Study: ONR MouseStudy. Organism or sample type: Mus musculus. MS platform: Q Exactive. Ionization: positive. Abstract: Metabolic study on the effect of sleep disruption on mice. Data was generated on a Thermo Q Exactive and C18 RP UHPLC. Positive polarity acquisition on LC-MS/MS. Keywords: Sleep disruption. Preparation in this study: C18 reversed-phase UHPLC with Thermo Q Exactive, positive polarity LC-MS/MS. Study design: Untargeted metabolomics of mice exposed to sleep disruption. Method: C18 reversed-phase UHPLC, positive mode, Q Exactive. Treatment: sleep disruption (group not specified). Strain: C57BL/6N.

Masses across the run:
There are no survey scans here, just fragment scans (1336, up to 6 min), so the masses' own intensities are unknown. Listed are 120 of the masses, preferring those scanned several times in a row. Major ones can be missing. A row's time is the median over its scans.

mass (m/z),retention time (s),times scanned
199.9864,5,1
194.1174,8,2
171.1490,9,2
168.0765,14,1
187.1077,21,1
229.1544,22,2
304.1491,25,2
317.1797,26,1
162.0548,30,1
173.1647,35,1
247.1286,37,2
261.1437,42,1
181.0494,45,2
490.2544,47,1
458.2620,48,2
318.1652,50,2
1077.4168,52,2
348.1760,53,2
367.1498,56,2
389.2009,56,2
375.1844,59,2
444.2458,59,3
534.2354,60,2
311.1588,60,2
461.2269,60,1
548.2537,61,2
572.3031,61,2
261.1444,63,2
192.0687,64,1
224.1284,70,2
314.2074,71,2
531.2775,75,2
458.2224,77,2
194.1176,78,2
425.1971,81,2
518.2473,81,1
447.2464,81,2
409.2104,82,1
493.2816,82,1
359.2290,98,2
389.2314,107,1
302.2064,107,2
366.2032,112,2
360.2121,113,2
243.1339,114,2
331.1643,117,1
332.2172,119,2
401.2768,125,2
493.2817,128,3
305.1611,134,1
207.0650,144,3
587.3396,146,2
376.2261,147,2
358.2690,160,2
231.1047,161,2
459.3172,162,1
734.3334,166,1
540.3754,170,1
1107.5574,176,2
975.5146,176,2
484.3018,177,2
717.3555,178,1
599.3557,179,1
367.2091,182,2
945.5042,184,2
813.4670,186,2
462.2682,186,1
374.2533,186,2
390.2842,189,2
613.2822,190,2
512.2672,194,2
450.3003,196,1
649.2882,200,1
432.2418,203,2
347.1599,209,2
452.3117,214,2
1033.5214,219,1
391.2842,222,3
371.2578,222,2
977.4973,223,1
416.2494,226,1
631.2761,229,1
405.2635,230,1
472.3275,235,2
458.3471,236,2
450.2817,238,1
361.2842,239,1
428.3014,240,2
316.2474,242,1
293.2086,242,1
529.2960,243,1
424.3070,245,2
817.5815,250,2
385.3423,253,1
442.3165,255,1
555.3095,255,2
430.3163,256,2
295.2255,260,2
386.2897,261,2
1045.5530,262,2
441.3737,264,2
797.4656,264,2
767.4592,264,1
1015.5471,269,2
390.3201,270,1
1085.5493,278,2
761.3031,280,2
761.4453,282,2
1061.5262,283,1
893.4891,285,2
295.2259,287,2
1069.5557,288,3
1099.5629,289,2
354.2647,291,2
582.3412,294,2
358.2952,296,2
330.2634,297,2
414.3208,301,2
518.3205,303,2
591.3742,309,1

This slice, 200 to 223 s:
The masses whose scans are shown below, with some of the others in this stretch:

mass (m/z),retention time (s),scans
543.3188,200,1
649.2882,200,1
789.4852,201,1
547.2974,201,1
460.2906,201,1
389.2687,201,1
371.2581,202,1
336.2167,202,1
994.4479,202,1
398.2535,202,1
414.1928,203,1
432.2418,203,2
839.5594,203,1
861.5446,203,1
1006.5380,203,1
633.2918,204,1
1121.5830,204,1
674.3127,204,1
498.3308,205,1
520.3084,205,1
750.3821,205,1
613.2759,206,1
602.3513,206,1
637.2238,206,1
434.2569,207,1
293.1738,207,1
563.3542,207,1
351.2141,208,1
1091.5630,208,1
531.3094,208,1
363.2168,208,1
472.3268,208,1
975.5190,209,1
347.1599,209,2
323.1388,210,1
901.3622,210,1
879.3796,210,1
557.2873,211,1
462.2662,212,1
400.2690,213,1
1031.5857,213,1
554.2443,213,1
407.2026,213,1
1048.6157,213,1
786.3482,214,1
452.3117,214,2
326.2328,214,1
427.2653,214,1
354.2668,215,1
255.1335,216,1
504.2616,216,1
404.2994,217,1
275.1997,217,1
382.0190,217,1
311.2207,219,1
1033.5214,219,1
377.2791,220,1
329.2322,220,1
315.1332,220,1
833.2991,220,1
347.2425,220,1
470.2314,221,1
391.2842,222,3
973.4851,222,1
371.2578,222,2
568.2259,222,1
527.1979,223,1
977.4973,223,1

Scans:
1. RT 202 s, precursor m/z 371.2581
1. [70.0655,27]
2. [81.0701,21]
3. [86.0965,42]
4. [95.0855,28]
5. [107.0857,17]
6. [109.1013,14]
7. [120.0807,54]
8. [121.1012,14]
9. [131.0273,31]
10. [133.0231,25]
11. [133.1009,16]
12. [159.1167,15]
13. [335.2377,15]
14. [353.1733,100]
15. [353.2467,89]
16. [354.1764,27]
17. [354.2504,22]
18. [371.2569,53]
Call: Mass differences fit H2O to 353.2467, 2 H2O to 335.2377. Fragments with one fitting formula: 159.1167 C12H15+, 133.1009 C10H13+, 121.1012 C9H13+, 120.0807 C8H10N+, 109.1013 C8H13+, 107.0857 C8H11+, 95.0855 C7H11+, 86.0965 C5H12N+, 81.0701 C6H9+, 70.0655 C4H8N+. Commonly read as 120.0807 (phenylalanine immonium), 86.0965 (leucine or isoleucine immonium), 70.0655 (proline immonium), though other structures fit.

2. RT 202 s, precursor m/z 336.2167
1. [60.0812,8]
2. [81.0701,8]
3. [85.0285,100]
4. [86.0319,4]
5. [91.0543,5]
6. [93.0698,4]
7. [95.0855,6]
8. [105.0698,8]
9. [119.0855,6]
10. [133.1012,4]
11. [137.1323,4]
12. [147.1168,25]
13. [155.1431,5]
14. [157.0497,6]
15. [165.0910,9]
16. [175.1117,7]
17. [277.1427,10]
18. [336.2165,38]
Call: The ion is C19H30NO4+. Confidence 1.00.
Annotated peaks:
- m/z 336.2165 precursor
- m/z 277.1427 C16H21O4+
- m/z 175.1117 C12H15O+
- m/z 165.0910 C10H13O2+
- m/z 157.0497 C7H9O4+
- m/z 155.1431 C10H19O+
- m/z 147.1168 C11H15+
- m/z 137.1323 C10H17+
- m/z 133.1012 C10H13+
- m/z 119.0855 C9H11+
- m/z 105.0698 C8H9+
- m/z 95.0855 C7H11+
- m/z 93.0698 C7H9+
- m/z 91.0543 C7H7+
- m/z 85.0285 C4H5O2+
- m/z 81.0701 C6H9+
- m/z 60.0812 C3H10N+

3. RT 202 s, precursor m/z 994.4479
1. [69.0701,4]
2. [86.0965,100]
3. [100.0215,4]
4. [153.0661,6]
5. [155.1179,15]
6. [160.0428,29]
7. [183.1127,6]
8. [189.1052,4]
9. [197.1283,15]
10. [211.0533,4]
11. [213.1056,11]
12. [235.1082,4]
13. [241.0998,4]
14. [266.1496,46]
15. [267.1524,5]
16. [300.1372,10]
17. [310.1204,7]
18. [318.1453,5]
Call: [M+H]+ of C43H67N11O12S2; a weak lead is Atosiban, CCOc1ccc(CC2NC(=O)CCSSCC(C(=O)N3CCCC3C(=O)NC(CCCN)C(=O)NCC(N)=O)NC(=O)C(CC(N)=O)NC(=O)C(C(C)O)NC(=O)C(C(C)CC)NC2=O)cc1 or something close to it. Confidence 0.56.
Annotated peaks:
- m/z 189.1052 C8H17N2OS+
- m/z 160.0428 C6H10NO2S+
- m/z 155.1179 C8H15N2O+
- m/z 153.0661 C7H9N2O2+
- m/z 100.0215 C4H6NS+
- m/z 86.0965 C5H12N+
- m/z 69.0701 C5H9+

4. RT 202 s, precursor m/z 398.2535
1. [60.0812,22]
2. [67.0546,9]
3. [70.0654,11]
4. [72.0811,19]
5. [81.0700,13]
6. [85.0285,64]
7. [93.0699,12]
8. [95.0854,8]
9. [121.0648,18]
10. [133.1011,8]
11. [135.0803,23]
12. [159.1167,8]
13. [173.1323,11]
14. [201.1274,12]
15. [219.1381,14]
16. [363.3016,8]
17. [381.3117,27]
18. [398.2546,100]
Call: Lipid: CAR 14:3;O2 (C21H35NO6, [M+H]+). Only the carbons, unsaturation and extra oxygens of the chain are known.
Annotated peaks:
- m/z 398.2546 precursor
- m/z 219.1381 C14H19O2+
- m/z 201.1274 C14H17O+
- m/z 173.1323 C13H17+
- m/z 159.1167 C12H15+
- m/z 135.0803 C9H11O+
- m/z 133.1011 C10H13+
- m/z 121.0648 C8H9O+
- m/z 95.0854 C7H11+
- m/z 93.0699 C7H9+
- m/z 85.0285 C4H5O2+
- m/z 81.0700 C6H9+
- m/z 72.0811 C4H10N+
- m/z 70.0654 C4H8N+
- m/z 67.0546 C5H7+
- m/z 60.0812 C3H10N+

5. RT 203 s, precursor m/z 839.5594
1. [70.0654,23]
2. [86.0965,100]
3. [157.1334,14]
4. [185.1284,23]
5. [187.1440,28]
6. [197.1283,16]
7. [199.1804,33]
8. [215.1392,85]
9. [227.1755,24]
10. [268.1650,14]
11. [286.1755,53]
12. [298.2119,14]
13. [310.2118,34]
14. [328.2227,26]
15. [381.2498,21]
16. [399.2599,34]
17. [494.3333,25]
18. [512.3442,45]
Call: Tentative composition C41H75N8O10+. Confidence 0.52.
Annotated peaks:
- m/z 310.2118 C16H28N3O3+
- m/z 298.2119 C15H28N3O3+
- m/z 286.1755 C13H24N3O4+
- m/z 268.1650 C13H22N3O3+
- m/z 227.1755 C12H23N2O2+
- m/z 215.1392 C10H19N2O3+
- m/z 199.1804 C11H23N2O+
- m/z 197.1283 C10H17N2O2+
- m/z 187.1440 C9H19N2O2+
- m/z 185.1284 C9H17N2O2+
- m/z 157.1334 C8H17N2O+
- m/z 86.0965 C5H12N+
- m/z 70.0654 C4H8N+

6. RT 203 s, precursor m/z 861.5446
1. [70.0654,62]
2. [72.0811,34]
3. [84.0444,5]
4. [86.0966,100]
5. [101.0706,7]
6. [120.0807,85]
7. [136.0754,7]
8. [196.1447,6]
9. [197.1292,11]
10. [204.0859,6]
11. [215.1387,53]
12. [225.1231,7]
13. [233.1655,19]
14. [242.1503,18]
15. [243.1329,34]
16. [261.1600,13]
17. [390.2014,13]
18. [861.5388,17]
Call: Tentative composition C41H74N8NaO10+. This ion alone may not settle the call. Confidence 0.59.
Annotated peaks:
- m/z 861.5388 precursor
- m/z 233.1655 C14H21N2O+
- m/z 225.1231 C11H17N2O3+
- m/z 215.1387 C10H19N2O3+
- m/z 196.1447 C10H18N3O+
- m/z 136.0754 C8H10NO+
- m/z 120.0807 C8H10N+
- m/z 101.0706 C4H9N2O+
- m/z 86.0966 C5H12N+
- m/z 84.0444 C4H6NO+
- m/z 72.0811 C4H10N+
- m/z 70.0654 C4H8N+

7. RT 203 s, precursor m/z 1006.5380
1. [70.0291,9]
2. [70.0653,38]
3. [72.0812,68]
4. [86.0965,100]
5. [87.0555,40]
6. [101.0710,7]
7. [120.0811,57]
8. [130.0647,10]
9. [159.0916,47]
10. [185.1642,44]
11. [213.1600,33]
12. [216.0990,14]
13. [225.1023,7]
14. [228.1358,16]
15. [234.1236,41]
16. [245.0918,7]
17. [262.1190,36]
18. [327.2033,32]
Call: Tentative composition C47H76N9O15+. This scan alone may not settle the call. Confidence 0.61.
Annotated peaks:
- m/z 262.1190 C13H16N3O3+
- m/z 245.0918 C13H13N2O3+
- m/z 234.1236 C12H16N3O2+
- m/z 225.1023 C14H13N2O+
- m/z 216.0990 C9H10N7+
- m/z 213.1600 C11H21N2O2+
- m/z 185.1642 C10H21N2O+
- m/z 159.0916 C10H11N2+
- m/z 130.0647 C9H8N+
- m/z 120.0811 C8H10N+
- m/z 101.0710 C4H9N2O+
- m/z 87.0555 C3H7N2O+
- m/z 86.0965 C5H12N+
- m/z 72.0812 C4H10N+
- m/z 70.0653 C4H8N+
- m/z 70.0291 C3H4NO+

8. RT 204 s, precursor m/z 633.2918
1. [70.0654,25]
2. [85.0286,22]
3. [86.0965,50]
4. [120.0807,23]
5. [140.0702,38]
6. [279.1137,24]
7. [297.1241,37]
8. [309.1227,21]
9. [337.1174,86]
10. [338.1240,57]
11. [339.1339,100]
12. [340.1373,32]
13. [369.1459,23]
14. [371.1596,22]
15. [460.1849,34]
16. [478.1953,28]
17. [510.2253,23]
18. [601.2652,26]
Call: Likely C=CC1=C(C)C(Cc2[nH]c(C3c4[nH]c(CC5NC(=O)C(C)=C5CCO)c(C)c4C(=O)C3C(=O)OC)c(CCC(=O)O)c2C)NC1=O (C34H40N4O8, [M+H]+). Confidence 0.71.
Annotated peaks:
- m/z 601.2652 C33H37N4O7+
- m/z 478.1953 C26H28N3O6+
- m/z 460.1849 C26H26N3O5+
- m/z 371.1596 C20H23N2O5+
- m/z 369.1459 C20H21N2O5+
- m/z 339.1339 C19H19N2O4+
- m/z 338.1240 C16H20NO7+
- m/z 337.1174 C19H17N2O4+
- m/z 309.1227 C18H17N2O3+
- m/z 297.1241 C17H17N2O3+
- m/z 279.1137 C17H15N2O2+
- m/z 140.0702 C7H10NO2+ from *C1NC(=O)C(C)=C1CCO
- m/z 120.0807 C8H10N+
- m/z 86.0965 C5H12N+
- m/z 85.0286 C4H5O2+
- m/z 70.0654 C4H8N+
Candidates for C34H40N4O8 [M+H]+, with the chance of each:
- C=CC1=C(C)C(Cc2[nH]c(C3c4[nH]c(CC5NC(=O)C(C)=C5CCO)c(C)c4C(=O)C3C(=O)OC)c(CCC(=O)O)c2C)NC1=O (71%)
- other (29%)

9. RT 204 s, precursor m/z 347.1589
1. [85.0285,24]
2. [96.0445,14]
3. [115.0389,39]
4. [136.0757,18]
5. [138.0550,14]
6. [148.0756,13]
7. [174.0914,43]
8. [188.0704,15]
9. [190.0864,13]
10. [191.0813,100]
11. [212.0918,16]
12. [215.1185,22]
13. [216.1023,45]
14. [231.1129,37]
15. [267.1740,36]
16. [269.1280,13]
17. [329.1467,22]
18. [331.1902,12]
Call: Tentative composition C18H23N2O5+. Confidence 0.75.
Annotated peaks:
- m/z 269.1280 C16H17N2O2+
- m/z 231.1129 C13H15N2O2+
- m/z 216.1023 C13H14NO2+
- m/z 215.1185 C13H15N2O+
- m/z 212.0918 C10H14NO4+
- m/z 191.0813 C10H11N2O2+
- m/z 190.0864 C11H12NO2+
- m/z 188.0704 C11H10NO2+
- m/z 174.0914 C11H12NO+
- m/z 148.0756 C9H10NO+
- m/z 138.0550 C7H8NO2+
- m/z 136.0757 C8H10NO+
- m/z 115.0389 C5H7O3+
- m/z 96.0445 C5H6NO+
- m/z 85.0285 C4H5O2+

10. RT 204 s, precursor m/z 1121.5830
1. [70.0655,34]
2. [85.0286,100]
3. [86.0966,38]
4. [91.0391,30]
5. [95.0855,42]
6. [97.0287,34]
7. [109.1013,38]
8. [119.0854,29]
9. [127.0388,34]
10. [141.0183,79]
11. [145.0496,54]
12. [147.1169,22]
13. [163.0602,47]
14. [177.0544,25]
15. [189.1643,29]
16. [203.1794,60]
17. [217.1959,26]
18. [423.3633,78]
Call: Fragments with one fitting formula: 147.1169 C11H15+, 119.0854 C9H11+, 109.1013 C8H13+, 97.0287 C5H5O2+, 95.0855 C7H11+, 91.0391 C3H7O3+, 86.0966 C5H12N+, 85.0286 C4H5O2+, 70.0655 C4H8N+. Commonly read as 86.0966 (leucine or isoleucine immonium), 70.0655 (proline immonium), though other structures fit.

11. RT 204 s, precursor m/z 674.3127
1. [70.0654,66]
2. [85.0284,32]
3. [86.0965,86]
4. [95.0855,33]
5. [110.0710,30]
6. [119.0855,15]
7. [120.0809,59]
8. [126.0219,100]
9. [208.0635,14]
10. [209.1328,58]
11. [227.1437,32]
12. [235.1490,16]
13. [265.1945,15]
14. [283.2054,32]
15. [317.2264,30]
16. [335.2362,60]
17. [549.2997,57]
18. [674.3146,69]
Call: Fragments with one fitting formula: 120.0809 C8H10N+, 119.0855 C9H11+, 110.0710 C5H8N3+, 95.0855 C7H11+, 86.0965 C5H12N+, 85.0284 C4H5O2+, 70.0654 C4H8N+. Commonly read as 120.0809 (phenylalanine immonium), 110.0710 (histidine immonium), 86.0965 (leucine or isoleucine immonium), though other structures fit.

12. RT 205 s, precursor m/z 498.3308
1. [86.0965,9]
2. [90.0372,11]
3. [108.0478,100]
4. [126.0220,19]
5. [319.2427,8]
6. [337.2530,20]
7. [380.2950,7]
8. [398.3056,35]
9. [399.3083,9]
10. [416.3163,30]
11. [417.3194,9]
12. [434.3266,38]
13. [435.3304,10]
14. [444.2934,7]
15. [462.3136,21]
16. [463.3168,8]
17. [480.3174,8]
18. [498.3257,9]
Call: Fragments with one fitting formula: 86.0965 C5H12N+.

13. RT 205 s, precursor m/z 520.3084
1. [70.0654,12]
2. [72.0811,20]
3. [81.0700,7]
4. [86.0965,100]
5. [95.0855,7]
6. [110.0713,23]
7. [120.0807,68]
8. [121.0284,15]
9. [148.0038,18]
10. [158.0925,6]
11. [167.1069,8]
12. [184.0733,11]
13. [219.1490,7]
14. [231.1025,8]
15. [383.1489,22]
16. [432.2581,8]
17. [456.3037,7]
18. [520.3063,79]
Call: Fragments with one fitting formula: 120.0807 C8H10N+, 95.0855 C7H11+, 86.0965 C5H12N+, 81.0700 C6H9+, 72.0811 C4H10N+, 70.0654 C4H8N+. Commonly read as 120.0807 (phenylalanine immonium), though other structures fit.

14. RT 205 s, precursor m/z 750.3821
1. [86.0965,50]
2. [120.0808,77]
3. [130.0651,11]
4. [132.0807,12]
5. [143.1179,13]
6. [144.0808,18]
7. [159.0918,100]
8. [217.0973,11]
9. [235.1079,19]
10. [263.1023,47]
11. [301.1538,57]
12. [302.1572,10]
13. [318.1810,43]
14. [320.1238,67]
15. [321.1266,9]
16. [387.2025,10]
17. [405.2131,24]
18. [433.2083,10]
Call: C38H52N7O9+; most likely C38H51N7O9 as [M+H]+. No structure assigned. Confidence 0.96.
Annotated peaks:
- m/z 433.2083 C21H29N4O6+
- m/z 318.1810 C17H24N3O3+
- m/z 301.1538 C17H21N2O3+
- m/z 263.1023 C13H15N2O4+
- m/z 235.1079 C12H15N2O3+
- m/z 217.0973 C12H13N2O2+
- m/z 159.0918 C10H11N2+
- m/z 144.0808 C10H10N+
- m/z 143.1179 C7H15N2O+
- m/z 132.0807 C9H10N+
- m/z 130.0651 C9H8N+
- m/z 120.0808 C8H10N+
- m/z 86.0965 C5H12N+

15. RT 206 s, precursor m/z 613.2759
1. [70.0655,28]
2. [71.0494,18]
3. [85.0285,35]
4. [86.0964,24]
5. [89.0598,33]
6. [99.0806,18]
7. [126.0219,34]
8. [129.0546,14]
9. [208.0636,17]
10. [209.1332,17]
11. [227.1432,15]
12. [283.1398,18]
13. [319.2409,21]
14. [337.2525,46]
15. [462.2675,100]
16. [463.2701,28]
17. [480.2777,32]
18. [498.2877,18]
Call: Fragments with one fitting formula: 129.0546 C6H9O3+, 99.0806 C6H11O+, 89.0598 C4H9O2+, 86.0964 C5H12N+, 85.0285 C4H5O2+, 71.0494 C4H7O+, 70.0655 C4H8N+. Commonly read as 89.0598 (polyethylene glycol unit), 86.0964 (leucine or isoleucine immonium), 70.0655 (proline immonium), though other structures fit.

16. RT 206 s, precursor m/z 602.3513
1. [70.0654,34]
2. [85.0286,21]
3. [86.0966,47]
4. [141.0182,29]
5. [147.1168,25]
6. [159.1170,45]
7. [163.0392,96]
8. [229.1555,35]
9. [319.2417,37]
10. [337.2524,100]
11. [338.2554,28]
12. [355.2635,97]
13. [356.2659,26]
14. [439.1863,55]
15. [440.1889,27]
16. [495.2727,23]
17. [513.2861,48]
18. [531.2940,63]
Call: The ion is C30H52NO11+. Confidence 1.00.
Annotated peaks:
- m/z 531.2940 C30H43O8+
- m/z 513.2861 C30H41O7+
- m/z 319.2417 C24H31+
- m/z 163.0392 C9H7O3+
- m/z 159.1170 C12H15+
- m/z 147.1168 C11H15+
- m/z 141.0182 C6H5O4+
- m/z 85.0286 C4H5O2+

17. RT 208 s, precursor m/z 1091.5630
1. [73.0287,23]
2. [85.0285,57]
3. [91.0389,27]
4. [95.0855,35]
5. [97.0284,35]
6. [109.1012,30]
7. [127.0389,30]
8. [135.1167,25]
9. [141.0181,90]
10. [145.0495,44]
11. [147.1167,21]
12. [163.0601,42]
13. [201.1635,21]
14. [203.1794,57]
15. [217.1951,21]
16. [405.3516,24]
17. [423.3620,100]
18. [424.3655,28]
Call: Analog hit: a known compound | CC1(C)CC2C3=CCC4C5(C)CCC(OC6OC(C(=O)O)C(O)C(O)C6OC6OC(CO)C(O)C(O)C6O)C(C)(CO)C5CCC4(C)C3(C)CCC2(C)C(OC2OCC(O)C(OC3OC(CO)C(O)C(O)C3O)C2O)C1O | [M+H]+ | delta -15.9949 | -O. That gives C53H86O23 ([M+H]+). The scaffold is a hypothesis.
Annotated peaks:
- m/z 423.3620 C30H47O+
- m/z 405.3516 C30H45+
- m/z 203.1794 C15H23+
- m/z 201.1635 C15H21+
- m/z 163.0601 C6H11O5+
- m/z 147.1167 C11H15+
- m/z 145.0495 C6H9O4+
- m/z 141.0181 C6H5O4+
- m/z 135.1167 C10H15+
- m/z 127.0389 C6H7O3+
- m/z 109.1012 C8H13+
- m/z 97.0284 C5H5O2+
- m/z 95.0855 C7H11+
- m/z 91.0389 C3H7O3+
- m/z 85.0285 C4H5O2+

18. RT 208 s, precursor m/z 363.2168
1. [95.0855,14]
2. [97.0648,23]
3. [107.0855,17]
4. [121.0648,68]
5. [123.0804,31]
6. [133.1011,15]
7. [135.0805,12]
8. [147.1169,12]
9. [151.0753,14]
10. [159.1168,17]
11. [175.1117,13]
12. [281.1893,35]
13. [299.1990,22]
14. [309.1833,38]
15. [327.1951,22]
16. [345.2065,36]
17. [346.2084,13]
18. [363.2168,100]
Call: C21H31O5+; most likely C21H30O5 as [M+H]+. No structure assigned. Confidence 0.98.
Annotated peaks:
- m/z 363.2168 precursor
- m/z 345.2065 C21H29O4+
- m/z 327.1951 C21H27O3+
- m/z 309.1833 C21H25O2+
- m/z 299.1990 C20H27O2+
- m/z 281.1893 C20H25O+
- m/z 175.1117 C12H15O+
- m/z 159.1168 C12H15+
- m/z 151.0753 C9H11O2+
- m/z 147.1169 C11H15+
- m/z 135.0805 C9H11O+
- m/z 133.1011 C10H13+
- m/z 123.0804 C8H11O+
- m/z 121.0648 C8H9O+
- m/z 107.0855 C8H11+
- m/z 97.0648 C6H9O+
- m/z 95.0855 C7H11+
Candidates for C21H30O5 [M+H]+, with the chance of each:
- Hydrocortisone, CC12CCC(=O)C=C1CCC1C2C(O)CC2(C)C1CCC2(O)C(=O)CO (13%)
- 6-Hydroxycorticosterone, CC12CCC(=O)C=C1C(O)CC1C2C(O)CC2(C)C(C(=O)CO)CCC12 (7%)
- CC12CCC(=O)C=C1CCC1C2C(O)CC2(C=O)C(C(O)CO)CCC12 (6%)
- CC12CCC(=O)C=C1CCC1C2C(O)CC2(C)C(C(=O)C(O)O)CCC12 (5%)
- other (69%)

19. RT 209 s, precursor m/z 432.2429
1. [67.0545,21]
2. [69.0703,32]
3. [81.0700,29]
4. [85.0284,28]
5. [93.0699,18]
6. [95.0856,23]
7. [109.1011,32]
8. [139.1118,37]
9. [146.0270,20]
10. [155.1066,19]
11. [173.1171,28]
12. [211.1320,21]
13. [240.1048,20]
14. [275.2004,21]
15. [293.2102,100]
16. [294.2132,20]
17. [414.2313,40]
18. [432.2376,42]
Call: Tentative composition C21H38NO6S+. This scan alone may not settle the call. Confidence 0.66.
Annotated peaks:
- m/z 432.2376 precursor
- m/z 414.2313 C21H36NO5S+
- m/z 293.2102 C18H29O3+
- m/z 275.2004 C18H27O2+
- m/z 240.1048 C12H18NO2S+
- m/z 211.1320 C12H19O3+
- m/z 173.1171 C9H17O3+
- m/z 155.1066 C9H15O2+
- m/z 146.0270 C5H8NO2S+
- m/z 139.1118 C9H15O+
- m/z 109.1011 C8H13+
- m/z 95.0856 C7H11+
- m/z 93.0699 C7H9+
- m/z 85.0284 C4H5O2+
- m/z 81.0700 C6H9+
- m/z 69.0703 C5H9+
- m/z 67.0545 C5H7+

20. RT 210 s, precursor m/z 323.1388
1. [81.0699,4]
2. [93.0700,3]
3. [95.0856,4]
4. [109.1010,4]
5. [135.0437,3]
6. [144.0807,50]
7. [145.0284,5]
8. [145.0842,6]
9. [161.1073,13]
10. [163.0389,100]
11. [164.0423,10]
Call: C19H19N2O3+; most likely C19H18N2O3 as [M+H]+. No structure assigned. Confidence 0.99.
Annotated peaks:
- m/z 163.0389 C9H7O3+
- m/z 161.1073 C10H13N2+
- m/z 145.0284 C9H5O2+
- m/z 144.0807 C10H10N+
- m/z 95.0856 C7H11+
Candidates for C19H18N2O3 [M+H]+, with the chance of each:
- O=C(C=Cc1ccc(O)c(O)c1)NCCc1c[nH]c2ccccc12 (24%)
- O=C(C=Cc1ccc(O)c(O)c1)NCCc1cc2ccccc2[nH]1 (8%)
- other (68%)

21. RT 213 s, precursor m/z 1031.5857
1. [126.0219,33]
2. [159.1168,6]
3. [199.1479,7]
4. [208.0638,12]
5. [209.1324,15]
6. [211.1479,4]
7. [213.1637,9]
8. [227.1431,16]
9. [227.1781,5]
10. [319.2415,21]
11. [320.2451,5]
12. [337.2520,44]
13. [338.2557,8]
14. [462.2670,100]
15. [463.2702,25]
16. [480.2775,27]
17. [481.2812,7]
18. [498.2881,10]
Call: The ion is C52H91N2O14S2+. Confidence 1.00. Likely class: Steroids and steroid derivatives.
Annotated peaks:
- m/z 462.2670 C26H40NO4S+
- m/z 227.1781 C17H23+
- m/z 227.1431 C16H19O+
- m/z 213.1637 C16H21+
- m/z 208.0638 C7H14NO4S+
- m/z 199.1479 C15H19+
- m/z 159.1168 C12H15+
- m/z 126.0219 C2H8NO3S+

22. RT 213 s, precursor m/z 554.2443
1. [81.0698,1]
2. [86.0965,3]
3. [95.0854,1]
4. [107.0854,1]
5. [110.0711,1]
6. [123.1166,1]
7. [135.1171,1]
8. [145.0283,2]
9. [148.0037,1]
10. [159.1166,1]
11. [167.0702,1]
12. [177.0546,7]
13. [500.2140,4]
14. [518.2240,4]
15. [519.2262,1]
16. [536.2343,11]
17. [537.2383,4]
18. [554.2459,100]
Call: Formula C27H33FN7O3P ([M+H]+), rings plus double bonds: 15. No structure assigned.
Annotated peaks:
- m/z 554.2459 precursor
- m/z 159.1166 C12H15+
- m/z 123.1166 C9H15+
- m/z 110.0711 C5H8N3+
- m/z 107.0854 C8H11+
- m/z 95.0854 C7H11+
- m/z 86.0965 C5H12N+
- m/z 81.0698 C6H9+

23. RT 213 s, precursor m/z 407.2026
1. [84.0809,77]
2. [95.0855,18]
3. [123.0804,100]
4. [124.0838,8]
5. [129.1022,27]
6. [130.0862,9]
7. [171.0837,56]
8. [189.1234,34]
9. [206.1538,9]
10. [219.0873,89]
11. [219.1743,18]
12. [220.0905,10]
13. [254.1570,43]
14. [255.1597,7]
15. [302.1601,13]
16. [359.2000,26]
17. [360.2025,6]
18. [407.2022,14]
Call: C18H35N2O4S2+; most likely C18H34N2O4S2 as [M+H]+. No structure assigned. Confidence 0.92. Likely class: Carboxylic acids and derivatives.
Annotated peaks:
- m/z 407.2022 precursor
- m/z 359.2000 C17H31N2O4S+
- m/z 302.1601 C15H28NOS2+
- m/z 254.1570 C14H24NOS+
- m/z 219.1743 C15H23O+
- m/z 219.0873 C10H19OS2+
- m/z 206.1538 C13H20NO+
- m/z 189.1234 C8H17N2O3+
- m/z 171.0837 C9H15OS+
- m/z 130.0862 C6H12NO2+
- m/z 129.1022 C6H13N2O+
- m/z 123.0804 C8H11O+
- m/z 95.0855 C7H11+
- m/z 84.0809 C5H10N+
Candidates for C18H34N2O4S2 [M+H]+, with the chance of each:
- CSCCC(CCCCC(=O)NCCCCC(NC(C)=O)C(=O)O)SC (in silico) (12%)
- other (88%)

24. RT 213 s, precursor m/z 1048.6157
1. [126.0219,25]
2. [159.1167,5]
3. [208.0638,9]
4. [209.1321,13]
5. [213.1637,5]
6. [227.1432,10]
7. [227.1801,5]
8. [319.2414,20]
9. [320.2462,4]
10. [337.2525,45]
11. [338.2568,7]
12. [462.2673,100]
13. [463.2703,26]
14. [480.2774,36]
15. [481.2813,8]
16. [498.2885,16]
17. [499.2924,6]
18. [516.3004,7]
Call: The ion is C52H94N3O14S2+. This ion alone may not settle the call. Confidence 0.97.
Annotated peaks:
- m/z 227.1801 C17H23+
- m/z 227.1432 C16H19O+
- m/z 213.1637 C16H21+
- m/z 208.0638 C7H14NO4S+
- m/z 159.1167 C12H15+
- m/z 126.0219 C2H8NO3S+

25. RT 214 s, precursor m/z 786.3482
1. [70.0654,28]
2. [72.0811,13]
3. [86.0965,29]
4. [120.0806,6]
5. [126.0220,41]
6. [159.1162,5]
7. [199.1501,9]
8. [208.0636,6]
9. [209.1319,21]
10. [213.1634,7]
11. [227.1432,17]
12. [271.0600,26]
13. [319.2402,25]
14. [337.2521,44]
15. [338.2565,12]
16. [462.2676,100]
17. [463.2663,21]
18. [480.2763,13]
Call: Fragments with one fitting formula: 159.1162 C12H15+, 120.0806 C8H10N+, 86.0965 C5H12N+, 72.0811 C4H10N+, 70.0654 C4H8N+. Commonly read as 86.0965 (leucine or isoleucine immonium), 70.0654 (proline immonium), though other structures fit.

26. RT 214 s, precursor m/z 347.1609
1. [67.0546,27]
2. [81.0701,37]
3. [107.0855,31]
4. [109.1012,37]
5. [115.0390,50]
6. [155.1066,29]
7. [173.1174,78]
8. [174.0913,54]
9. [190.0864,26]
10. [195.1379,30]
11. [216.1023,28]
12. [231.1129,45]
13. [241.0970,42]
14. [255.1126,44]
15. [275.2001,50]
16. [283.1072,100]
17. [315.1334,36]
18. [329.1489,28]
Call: C18H23N2O5+; most likely C18H22N2O5 as [M+H]+. No structure assigned. This scan alone may not settle the call. Confidence 0.82.
Annotated peaks:
- m/z 329.1489 C18H21N2O4+
- m/z 315.1334 C17H19N2O4+
- m/z 283.1072 C16H15N2O3+
- m/z 255.1126 C15H15N2O2+
- m/z 241.0970 C14H13N2O2+
- m/z 231.1129 C13H15N2O2+
- m/z 216.1023 C13H14NO2+
- m/z 195.1379 C12H19O2+
- m/z 190.0864 C11H12NO2+
- m/z 174.0913 C11H12NO+
- m/z 173.1174 C9H17O3+
- m/z 155.1066 C9H15O2+
- m/z 115.0390 C5H7O3+
- m/z 109.1012 C8H13+
- m/z 107.0855 C8H11+
- m/z 81.0701 C6H9+
- m/z 67.0546 C5H7+

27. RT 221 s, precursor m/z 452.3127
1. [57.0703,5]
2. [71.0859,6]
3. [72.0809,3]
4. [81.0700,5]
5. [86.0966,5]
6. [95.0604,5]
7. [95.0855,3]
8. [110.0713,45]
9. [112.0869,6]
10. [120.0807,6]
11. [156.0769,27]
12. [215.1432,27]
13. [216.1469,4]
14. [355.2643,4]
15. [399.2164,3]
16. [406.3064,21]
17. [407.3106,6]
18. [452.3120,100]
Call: C24H42N3O5+; most likely C24H41N3O5 as [M+H]+. No structure assigned. This scan alone may not settle the call. Confidence 0.78.
Annotated peaks:
- m/z 452.3120 precursor
- m/z 406.3064 C23H40N3O3+
- m/z 215.1432 C15H19O+
- m/z 156.0769 C6H10N3O2+
- m/z 120.0807 C8H10N+
- m/z 112.0869 C5H10N3+
- m/z 110.0713 C5H8N3+
- m/z 95.0855 C7H11+
- m/z 95.0604 C5H7N2+
- m/z 86.0966 C5H12N+
- m/z 81.0700 C6H9+
- m/z 72.0809 C4H10N+
- m/z 71.0859 C5H11+
- m/z 57.0703 C4H9+
Candidates for C24H41N3O5 [M+H]+, with the chance of each:
- O=C(O)CCCCCCCCCCCCCCCCC(=O)NC(Cc1cnc[nH]1)C(=O)O (in silico) (9%)
- O=C(CCCCCCCC1OC1CCCCCCCCO)NC(Cc1cnc[nH]1)C(=O)O (in silico) (5%)
- other (86%)

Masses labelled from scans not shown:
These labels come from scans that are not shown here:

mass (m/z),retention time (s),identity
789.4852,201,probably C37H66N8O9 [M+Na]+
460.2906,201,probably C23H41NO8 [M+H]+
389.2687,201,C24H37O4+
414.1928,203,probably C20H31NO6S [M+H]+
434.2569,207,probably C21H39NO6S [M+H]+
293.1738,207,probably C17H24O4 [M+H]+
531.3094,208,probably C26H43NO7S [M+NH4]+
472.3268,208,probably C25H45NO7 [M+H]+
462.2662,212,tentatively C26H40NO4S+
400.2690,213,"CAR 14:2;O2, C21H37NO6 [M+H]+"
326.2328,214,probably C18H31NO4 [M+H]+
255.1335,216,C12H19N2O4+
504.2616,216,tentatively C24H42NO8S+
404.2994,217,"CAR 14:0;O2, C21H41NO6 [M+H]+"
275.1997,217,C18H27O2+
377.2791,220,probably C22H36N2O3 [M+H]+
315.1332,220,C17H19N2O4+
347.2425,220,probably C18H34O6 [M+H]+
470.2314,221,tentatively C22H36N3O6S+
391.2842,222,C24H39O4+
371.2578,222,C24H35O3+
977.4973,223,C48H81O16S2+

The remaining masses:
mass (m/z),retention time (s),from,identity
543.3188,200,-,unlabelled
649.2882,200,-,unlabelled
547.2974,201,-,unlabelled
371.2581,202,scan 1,unlabelled
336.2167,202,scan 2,C19H30NO4+
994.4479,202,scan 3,"tentatively Atosiban or an isomer, C43H67N11O12S2 [M+H]+"
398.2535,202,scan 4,"CAR 14:3;O2, C21H35NO6 [M+H]+"
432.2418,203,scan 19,tentatively C21H38NO6S+
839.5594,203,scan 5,tentatively C41H75N8O10+
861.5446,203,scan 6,tentatively C41H74N8NaO10+
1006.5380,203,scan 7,tentatively C47H76N9O15+
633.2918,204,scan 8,"likely C=CC1=C(C)C(Cc2[nH]c(C3c4[nH]c(CC5NC(=O)C(C)=C5CCO)c(C)c4C(=O)C3C(=O)OC)c(CCC(=O)O)c2C)NC1=O, C34H40N4O8 [M+H]+"
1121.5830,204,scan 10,unlabelled
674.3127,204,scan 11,unlabelled
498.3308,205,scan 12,unlabelled
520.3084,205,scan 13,unlabelled
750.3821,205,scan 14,probably C38H51N7O9 [M+H]+
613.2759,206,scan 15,unlabelled
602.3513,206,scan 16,C30H52NO11+
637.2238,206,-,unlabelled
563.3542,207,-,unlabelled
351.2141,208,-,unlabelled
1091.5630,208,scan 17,probably C53H86O23 [M+H]+
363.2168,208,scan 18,probably C21H30O5 [M+H]+
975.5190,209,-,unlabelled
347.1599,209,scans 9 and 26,probably C18H22N2O5 [M+H]+
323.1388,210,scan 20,probably C19H18N2O3 [M+H]+
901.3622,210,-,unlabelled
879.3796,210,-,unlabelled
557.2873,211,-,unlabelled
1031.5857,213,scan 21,C52H91N2O14S2+
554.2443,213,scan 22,probably C27H33FN7O3P [M+H]+
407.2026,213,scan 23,probably C18H34N2O4S2 [M+H]+
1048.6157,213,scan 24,probably C52H94N3O14S2+
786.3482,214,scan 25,unlabelled
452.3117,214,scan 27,probably C24H41N3O5 [M+H]+
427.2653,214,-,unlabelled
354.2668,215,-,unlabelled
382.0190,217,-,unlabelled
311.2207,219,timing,probably [M+H-2H2O]+ of the molecule that gives 347.2425 (C18H34O6)
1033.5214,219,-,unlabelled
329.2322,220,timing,probably [M+H-H2O]+ of the molecule that gives 347.2425 (C18H34O6)
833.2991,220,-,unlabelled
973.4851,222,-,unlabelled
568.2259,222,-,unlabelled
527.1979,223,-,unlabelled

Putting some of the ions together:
- At 220 s, 3 masses probably come from one molecule, C18H34O6: 347.2425 [M+H]+, 329.2322 [M+H-H2O]+ and 311.2207 [M+H-2H2O]+.